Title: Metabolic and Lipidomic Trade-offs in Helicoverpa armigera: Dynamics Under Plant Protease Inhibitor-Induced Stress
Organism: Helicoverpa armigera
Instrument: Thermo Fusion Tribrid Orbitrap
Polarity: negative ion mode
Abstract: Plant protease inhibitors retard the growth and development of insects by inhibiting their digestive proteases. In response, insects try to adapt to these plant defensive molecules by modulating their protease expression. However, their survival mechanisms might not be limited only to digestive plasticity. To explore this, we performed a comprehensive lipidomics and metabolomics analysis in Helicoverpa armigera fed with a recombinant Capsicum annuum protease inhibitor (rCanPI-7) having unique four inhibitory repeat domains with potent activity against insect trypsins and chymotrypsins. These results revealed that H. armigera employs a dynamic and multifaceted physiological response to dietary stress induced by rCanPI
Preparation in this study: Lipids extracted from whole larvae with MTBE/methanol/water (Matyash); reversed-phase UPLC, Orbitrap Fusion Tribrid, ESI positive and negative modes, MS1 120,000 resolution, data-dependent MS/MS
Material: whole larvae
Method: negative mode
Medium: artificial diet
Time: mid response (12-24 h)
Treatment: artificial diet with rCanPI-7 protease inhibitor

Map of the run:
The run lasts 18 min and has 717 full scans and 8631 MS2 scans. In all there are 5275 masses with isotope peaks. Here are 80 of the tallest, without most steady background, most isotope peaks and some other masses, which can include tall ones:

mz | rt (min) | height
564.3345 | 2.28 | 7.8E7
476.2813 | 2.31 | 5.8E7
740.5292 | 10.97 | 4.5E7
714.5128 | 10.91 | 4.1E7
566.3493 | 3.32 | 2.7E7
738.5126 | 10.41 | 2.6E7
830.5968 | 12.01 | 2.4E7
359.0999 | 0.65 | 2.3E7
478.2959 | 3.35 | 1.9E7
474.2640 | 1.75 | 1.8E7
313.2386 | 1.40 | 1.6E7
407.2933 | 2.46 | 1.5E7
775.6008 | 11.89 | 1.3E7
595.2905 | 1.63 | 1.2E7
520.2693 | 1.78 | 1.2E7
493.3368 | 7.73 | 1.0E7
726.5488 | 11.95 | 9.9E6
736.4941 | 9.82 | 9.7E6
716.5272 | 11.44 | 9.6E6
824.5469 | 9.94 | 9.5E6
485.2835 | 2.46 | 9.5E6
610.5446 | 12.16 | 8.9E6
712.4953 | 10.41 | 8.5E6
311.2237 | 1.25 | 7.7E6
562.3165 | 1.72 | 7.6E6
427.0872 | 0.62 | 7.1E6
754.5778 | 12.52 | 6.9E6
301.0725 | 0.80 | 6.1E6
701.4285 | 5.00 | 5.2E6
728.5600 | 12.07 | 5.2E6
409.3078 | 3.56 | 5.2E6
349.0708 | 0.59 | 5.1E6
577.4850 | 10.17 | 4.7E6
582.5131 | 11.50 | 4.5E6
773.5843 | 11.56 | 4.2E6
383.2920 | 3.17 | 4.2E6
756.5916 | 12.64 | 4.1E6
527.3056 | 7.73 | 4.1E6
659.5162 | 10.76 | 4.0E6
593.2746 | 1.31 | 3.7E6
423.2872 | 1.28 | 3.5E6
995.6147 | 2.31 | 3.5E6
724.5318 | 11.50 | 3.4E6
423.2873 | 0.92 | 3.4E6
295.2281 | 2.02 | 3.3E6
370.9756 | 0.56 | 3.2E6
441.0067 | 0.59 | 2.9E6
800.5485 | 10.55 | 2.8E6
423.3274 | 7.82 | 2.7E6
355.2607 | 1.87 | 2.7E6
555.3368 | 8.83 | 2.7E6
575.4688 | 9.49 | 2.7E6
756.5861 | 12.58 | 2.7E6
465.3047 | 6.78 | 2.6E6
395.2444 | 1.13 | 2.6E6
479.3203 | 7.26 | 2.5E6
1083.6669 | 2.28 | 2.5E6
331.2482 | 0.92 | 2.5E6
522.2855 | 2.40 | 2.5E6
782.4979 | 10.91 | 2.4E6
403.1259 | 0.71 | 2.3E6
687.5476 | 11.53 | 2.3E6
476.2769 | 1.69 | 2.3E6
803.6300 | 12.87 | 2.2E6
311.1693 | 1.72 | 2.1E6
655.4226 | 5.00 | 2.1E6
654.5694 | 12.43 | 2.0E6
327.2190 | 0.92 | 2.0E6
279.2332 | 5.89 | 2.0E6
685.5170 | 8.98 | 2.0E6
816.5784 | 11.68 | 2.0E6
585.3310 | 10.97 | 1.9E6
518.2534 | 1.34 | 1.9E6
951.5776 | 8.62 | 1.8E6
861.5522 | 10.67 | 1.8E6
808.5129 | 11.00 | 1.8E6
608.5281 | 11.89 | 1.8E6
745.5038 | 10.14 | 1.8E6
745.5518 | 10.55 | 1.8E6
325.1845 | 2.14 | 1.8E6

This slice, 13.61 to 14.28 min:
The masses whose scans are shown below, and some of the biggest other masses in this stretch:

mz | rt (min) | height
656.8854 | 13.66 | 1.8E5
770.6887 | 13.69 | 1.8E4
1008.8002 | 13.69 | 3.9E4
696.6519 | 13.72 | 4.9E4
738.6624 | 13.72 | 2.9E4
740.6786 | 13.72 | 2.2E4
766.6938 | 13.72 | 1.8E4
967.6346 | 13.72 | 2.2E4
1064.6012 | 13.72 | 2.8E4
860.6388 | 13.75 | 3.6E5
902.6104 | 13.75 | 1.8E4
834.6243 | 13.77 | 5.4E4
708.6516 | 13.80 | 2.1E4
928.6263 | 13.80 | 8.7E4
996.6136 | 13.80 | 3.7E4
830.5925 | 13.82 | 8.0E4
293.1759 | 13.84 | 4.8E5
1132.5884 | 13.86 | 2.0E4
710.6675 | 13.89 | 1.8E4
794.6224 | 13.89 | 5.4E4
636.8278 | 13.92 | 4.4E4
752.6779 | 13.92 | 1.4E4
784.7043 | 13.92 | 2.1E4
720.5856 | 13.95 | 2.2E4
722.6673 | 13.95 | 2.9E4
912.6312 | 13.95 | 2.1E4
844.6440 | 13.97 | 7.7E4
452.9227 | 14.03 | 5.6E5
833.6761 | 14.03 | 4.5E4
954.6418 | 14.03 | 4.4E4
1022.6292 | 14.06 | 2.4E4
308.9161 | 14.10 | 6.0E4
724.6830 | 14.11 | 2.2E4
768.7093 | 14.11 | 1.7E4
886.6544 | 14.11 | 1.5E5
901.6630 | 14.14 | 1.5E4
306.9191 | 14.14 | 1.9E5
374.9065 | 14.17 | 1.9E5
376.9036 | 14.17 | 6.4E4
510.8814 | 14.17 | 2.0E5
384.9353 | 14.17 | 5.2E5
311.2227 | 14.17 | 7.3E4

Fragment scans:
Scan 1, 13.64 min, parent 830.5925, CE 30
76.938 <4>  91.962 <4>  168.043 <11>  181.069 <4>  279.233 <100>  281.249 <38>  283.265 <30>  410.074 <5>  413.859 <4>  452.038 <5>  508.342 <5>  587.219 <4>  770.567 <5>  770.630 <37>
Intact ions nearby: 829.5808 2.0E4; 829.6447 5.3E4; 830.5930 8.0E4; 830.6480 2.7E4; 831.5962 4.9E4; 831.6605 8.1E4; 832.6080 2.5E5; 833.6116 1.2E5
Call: [M+HCOO]- of PC 36:2, C44H84NO8P (rule-based lipid annotation).
Assigned peaks:
- 168.043: C4H11NO4P-
- 279.233: C18H31O2-
- 281.249: C18H33O2-
- 283.265: C18H35O2-
- 508.342: C25H51NO7P-
- 770.567: C43H81NO8P-

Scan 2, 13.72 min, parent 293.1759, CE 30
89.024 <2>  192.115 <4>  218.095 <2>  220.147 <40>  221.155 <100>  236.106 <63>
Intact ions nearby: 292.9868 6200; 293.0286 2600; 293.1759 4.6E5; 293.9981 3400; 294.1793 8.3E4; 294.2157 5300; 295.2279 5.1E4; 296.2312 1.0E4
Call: The ion is best explained as C17H25O4-.
Assigned peaks:
- 220.147: C14H20O2-•
- 221.155: C14H21O2-
- 236.106: C13H16O4-•

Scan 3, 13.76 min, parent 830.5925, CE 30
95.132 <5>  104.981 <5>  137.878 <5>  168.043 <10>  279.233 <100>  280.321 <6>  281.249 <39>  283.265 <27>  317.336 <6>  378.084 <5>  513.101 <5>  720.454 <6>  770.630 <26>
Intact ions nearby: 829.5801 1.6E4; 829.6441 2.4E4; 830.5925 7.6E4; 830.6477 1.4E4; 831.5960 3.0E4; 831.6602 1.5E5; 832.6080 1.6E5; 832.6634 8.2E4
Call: Ion C45H85NO10P-, likely [M+HCOO]- of C44H84NO8P; structure open.
Assigned peaks:
- 168.043: C4H11NO4P-
- 279.233: C18H31O2-
- 281.249: C18H33O2-
- 283.265: C18H35O2-

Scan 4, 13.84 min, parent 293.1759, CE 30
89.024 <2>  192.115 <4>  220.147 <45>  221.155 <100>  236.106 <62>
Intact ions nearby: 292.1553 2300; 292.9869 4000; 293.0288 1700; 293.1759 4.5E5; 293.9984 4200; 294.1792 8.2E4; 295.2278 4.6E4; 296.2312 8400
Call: Level 4: C17H25O4-.
Assigned peaks:
- 220.147: C14H20O2-•
- 221.155: C14H21O2-
- 236.106: C13H16O4-•

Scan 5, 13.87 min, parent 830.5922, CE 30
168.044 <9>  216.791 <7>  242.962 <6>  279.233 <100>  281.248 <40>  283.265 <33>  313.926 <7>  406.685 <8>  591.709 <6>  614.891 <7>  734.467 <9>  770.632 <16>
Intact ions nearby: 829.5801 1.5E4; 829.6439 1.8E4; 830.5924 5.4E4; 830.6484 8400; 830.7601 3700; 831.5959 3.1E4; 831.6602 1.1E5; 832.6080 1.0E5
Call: Ion C45H85NO10P-, likely [M+HCOO]- of C44H84NO8P; structure open.
Assigned peaks:
- 168.044: C4H11NO4P-
- 279.233: C18H31O2-
- 281.248: C18H33O2-
- 283.265: C18H35O2-

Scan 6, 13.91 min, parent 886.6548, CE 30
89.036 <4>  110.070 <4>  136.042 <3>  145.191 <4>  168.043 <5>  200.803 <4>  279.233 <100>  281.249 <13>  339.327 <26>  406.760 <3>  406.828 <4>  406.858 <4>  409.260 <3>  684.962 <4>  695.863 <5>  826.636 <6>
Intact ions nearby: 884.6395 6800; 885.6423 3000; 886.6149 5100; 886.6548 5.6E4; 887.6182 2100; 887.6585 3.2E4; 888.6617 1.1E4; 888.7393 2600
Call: Lipid: PC 18:2_22:0 (C48H92NO8P, [M+HCOO]-). Double-bond positions are not determined.
Assigned peaks:
- 168.043: C4H11NO4P-
- 279.233: C18H31O2-
- 281.249: C18H33O2-
- 339.327: C22H43O2-
- 826.636: C47H89NO8P-

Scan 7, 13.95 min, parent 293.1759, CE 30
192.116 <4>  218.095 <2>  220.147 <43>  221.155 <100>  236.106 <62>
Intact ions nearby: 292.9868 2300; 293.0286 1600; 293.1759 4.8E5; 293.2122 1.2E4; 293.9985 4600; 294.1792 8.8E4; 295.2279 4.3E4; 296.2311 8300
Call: The ion is best explained as C17H25O4-.
Assigned peaks:
- 220.147: C14H20O2-•
- 221.155: C14H21O2-
- 236.106: C13H16O4-•

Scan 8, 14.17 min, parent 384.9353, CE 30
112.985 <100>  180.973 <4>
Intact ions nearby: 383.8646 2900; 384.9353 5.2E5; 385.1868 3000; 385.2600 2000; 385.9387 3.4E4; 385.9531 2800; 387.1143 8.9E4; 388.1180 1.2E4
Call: Reads as salt cluster ion (C6O6F9Na2-).

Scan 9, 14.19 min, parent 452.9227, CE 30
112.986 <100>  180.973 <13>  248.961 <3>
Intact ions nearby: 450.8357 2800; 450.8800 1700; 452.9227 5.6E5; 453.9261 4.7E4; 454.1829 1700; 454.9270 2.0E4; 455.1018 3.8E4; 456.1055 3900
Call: Reads as salt cluster ion (C7H7O14Na6-).

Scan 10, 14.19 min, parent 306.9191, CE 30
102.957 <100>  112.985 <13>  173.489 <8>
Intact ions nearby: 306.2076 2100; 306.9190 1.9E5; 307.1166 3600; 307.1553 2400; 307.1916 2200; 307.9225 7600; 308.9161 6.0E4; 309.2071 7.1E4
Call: Reads as salt cluster ion (C4H4O8ClNa4-). A better scan would help confirm this.

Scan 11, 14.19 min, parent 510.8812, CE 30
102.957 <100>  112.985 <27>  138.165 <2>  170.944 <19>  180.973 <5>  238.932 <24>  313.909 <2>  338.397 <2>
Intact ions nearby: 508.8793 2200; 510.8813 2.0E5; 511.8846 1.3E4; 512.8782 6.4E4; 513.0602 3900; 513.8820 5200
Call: Likely inorganic or metal-containing ion.

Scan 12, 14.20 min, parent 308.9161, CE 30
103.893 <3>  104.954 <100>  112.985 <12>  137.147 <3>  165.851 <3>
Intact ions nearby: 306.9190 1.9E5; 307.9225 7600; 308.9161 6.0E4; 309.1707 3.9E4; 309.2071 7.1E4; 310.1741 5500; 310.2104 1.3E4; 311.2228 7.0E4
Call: Likely inorganic or metal-containing ion. The spectrum may be mixed.

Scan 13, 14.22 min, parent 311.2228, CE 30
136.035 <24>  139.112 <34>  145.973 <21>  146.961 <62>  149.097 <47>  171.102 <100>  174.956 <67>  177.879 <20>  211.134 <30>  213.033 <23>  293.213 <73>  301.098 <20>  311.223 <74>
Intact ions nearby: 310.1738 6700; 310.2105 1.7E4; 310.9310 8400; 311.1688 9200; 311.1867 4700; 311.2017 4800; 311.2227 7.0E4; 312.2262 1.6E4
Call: Best ion formula, uncertain: C18H31O4-.
Assigned peaks:
- 139.112: C9H15O-
- 149.097: C10H13O-
- 171.102: C9H15O3-
- 211.134: C12H19O3-
- 293.213: C18H29O3-
- 311.223: C18H31O4- precursor

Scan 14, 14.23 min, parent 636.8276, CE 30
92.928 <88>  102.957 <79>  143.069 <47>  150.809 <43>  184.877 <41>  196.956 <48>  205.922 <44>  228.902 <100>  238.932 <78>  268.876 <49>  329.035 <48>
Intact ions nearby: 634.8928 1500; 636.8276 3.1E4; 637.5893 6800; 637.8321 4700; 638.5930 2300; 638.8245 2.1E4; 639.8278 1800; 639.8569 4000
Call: Likely inorganic or metal-containing ion.

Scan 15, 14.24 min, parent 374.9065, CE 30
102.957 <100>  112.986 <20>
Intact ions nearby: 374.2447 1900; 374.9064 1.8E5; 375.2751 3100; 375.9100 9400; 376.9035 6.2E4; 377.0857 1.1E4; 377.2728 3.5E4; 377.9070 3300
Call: Reads as salt cluster ion (C5H5O10ClNa5-).

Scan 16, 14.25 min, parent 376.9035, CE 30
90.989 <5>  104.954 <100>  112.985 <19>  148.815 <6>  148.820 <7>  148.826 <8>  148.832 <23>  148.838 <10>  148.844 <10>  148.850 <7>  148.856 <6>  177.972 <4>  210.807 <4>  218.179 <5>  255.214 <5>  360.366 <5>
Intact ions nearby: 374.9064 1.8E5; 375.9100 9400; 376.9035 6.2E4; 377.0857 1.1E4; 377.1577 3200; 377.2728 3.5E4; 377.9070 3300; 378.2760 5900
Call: Likely inorganic or metal-containing ion.

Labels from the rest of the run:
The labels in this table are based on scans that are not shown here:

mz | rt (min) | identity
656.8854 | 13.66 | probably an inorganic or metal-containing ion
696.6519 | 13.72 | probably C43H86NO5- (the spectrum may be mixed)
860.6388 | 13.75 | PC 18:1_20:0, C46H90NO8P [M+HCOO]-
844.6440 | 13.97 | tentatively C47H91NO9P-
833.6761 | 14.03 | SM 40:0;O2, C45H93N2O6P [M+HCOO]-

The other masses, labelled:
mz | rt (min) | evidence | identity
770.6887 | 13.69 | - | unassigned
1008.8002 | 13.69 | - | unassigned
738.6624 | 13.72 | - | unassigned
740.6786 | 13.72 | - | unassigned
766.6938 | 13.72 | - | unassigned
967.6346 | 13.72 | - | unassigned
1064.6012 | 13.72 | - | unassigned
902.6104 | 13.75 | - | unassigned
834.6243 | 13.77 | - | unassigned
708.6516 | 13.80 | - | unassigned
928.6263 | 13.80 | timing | probably [M+HCOO+HCOONa]- of the molecule that gives 860.6388 (PC 18:1_20:0)
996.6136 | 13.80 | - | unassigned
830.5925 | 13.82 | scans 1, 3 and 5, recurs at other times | PC 36:2, C44H84NO8P [M+HCOO]- (perhaps background, or a peak's tail)
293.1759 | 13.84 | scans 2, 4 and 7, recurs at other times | C17H25O4- (perhaps background, or a peak's tail)
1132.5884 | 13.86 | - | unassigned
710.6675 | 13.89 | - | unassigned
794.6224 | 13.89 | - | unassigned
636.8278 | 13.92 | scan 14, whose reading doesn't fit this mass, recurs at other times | unassigned (perhaps background, or a peak's tail)
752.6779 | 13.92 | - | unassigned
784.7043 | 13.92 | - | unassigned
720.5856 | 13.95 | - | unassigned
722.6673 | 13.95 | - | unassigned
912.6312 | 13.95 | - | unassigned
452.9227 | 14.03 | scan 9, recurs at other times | probably a salt cluster ion (perhaps background, or a peak's tail)
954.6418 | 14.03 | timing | probably [M+HCOO+HCOONa]- of the molecule that gives 886.6544 (PC 18:2_22:0)
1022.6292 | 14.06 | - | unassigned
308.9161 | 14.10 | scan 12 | probably an inorganic or metal-containing ion
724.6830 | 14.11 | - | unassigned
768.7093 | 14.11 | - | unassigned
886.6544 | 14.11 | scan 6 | PC 18:2_22:0, C48H92NO8P [M+HCOO]-
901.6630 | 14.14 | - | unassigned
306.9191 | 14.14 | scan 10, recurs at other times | probably a salt cluster ion (perhaps background, or a peak's tail)
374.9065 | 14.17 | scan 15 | probably a salt cluster ion
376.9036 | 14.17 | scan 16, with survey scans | probably an isotope peak of 374.9065
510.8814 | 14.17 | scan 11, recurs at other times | probably an inorganic or metal-containing ion (perhaps background, or a peak's tail)
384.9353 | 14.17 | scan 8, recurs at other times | probably a salt cluster ion (perhaps background, or a peak's tail)
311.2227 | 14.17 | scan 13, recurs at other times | tentatively C18H31O4- (perhaps background, or a peak's tail)

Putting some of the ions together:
- At 13.75 min, 2 masses probably come from one molecule, PC 18:1_20:0 (C46H90NO8P): 860.6388 [M+HCOO]- and 928.6263 [M+HCOO+HCOONa]-.
- At 14.11 min, 2 masses probably come from one molecule, PC 18:2_22:0 (C48H92NO8P): 886.6544 [M+HCOO]- and 954.6418 [M+HCOO+HCOONa]-.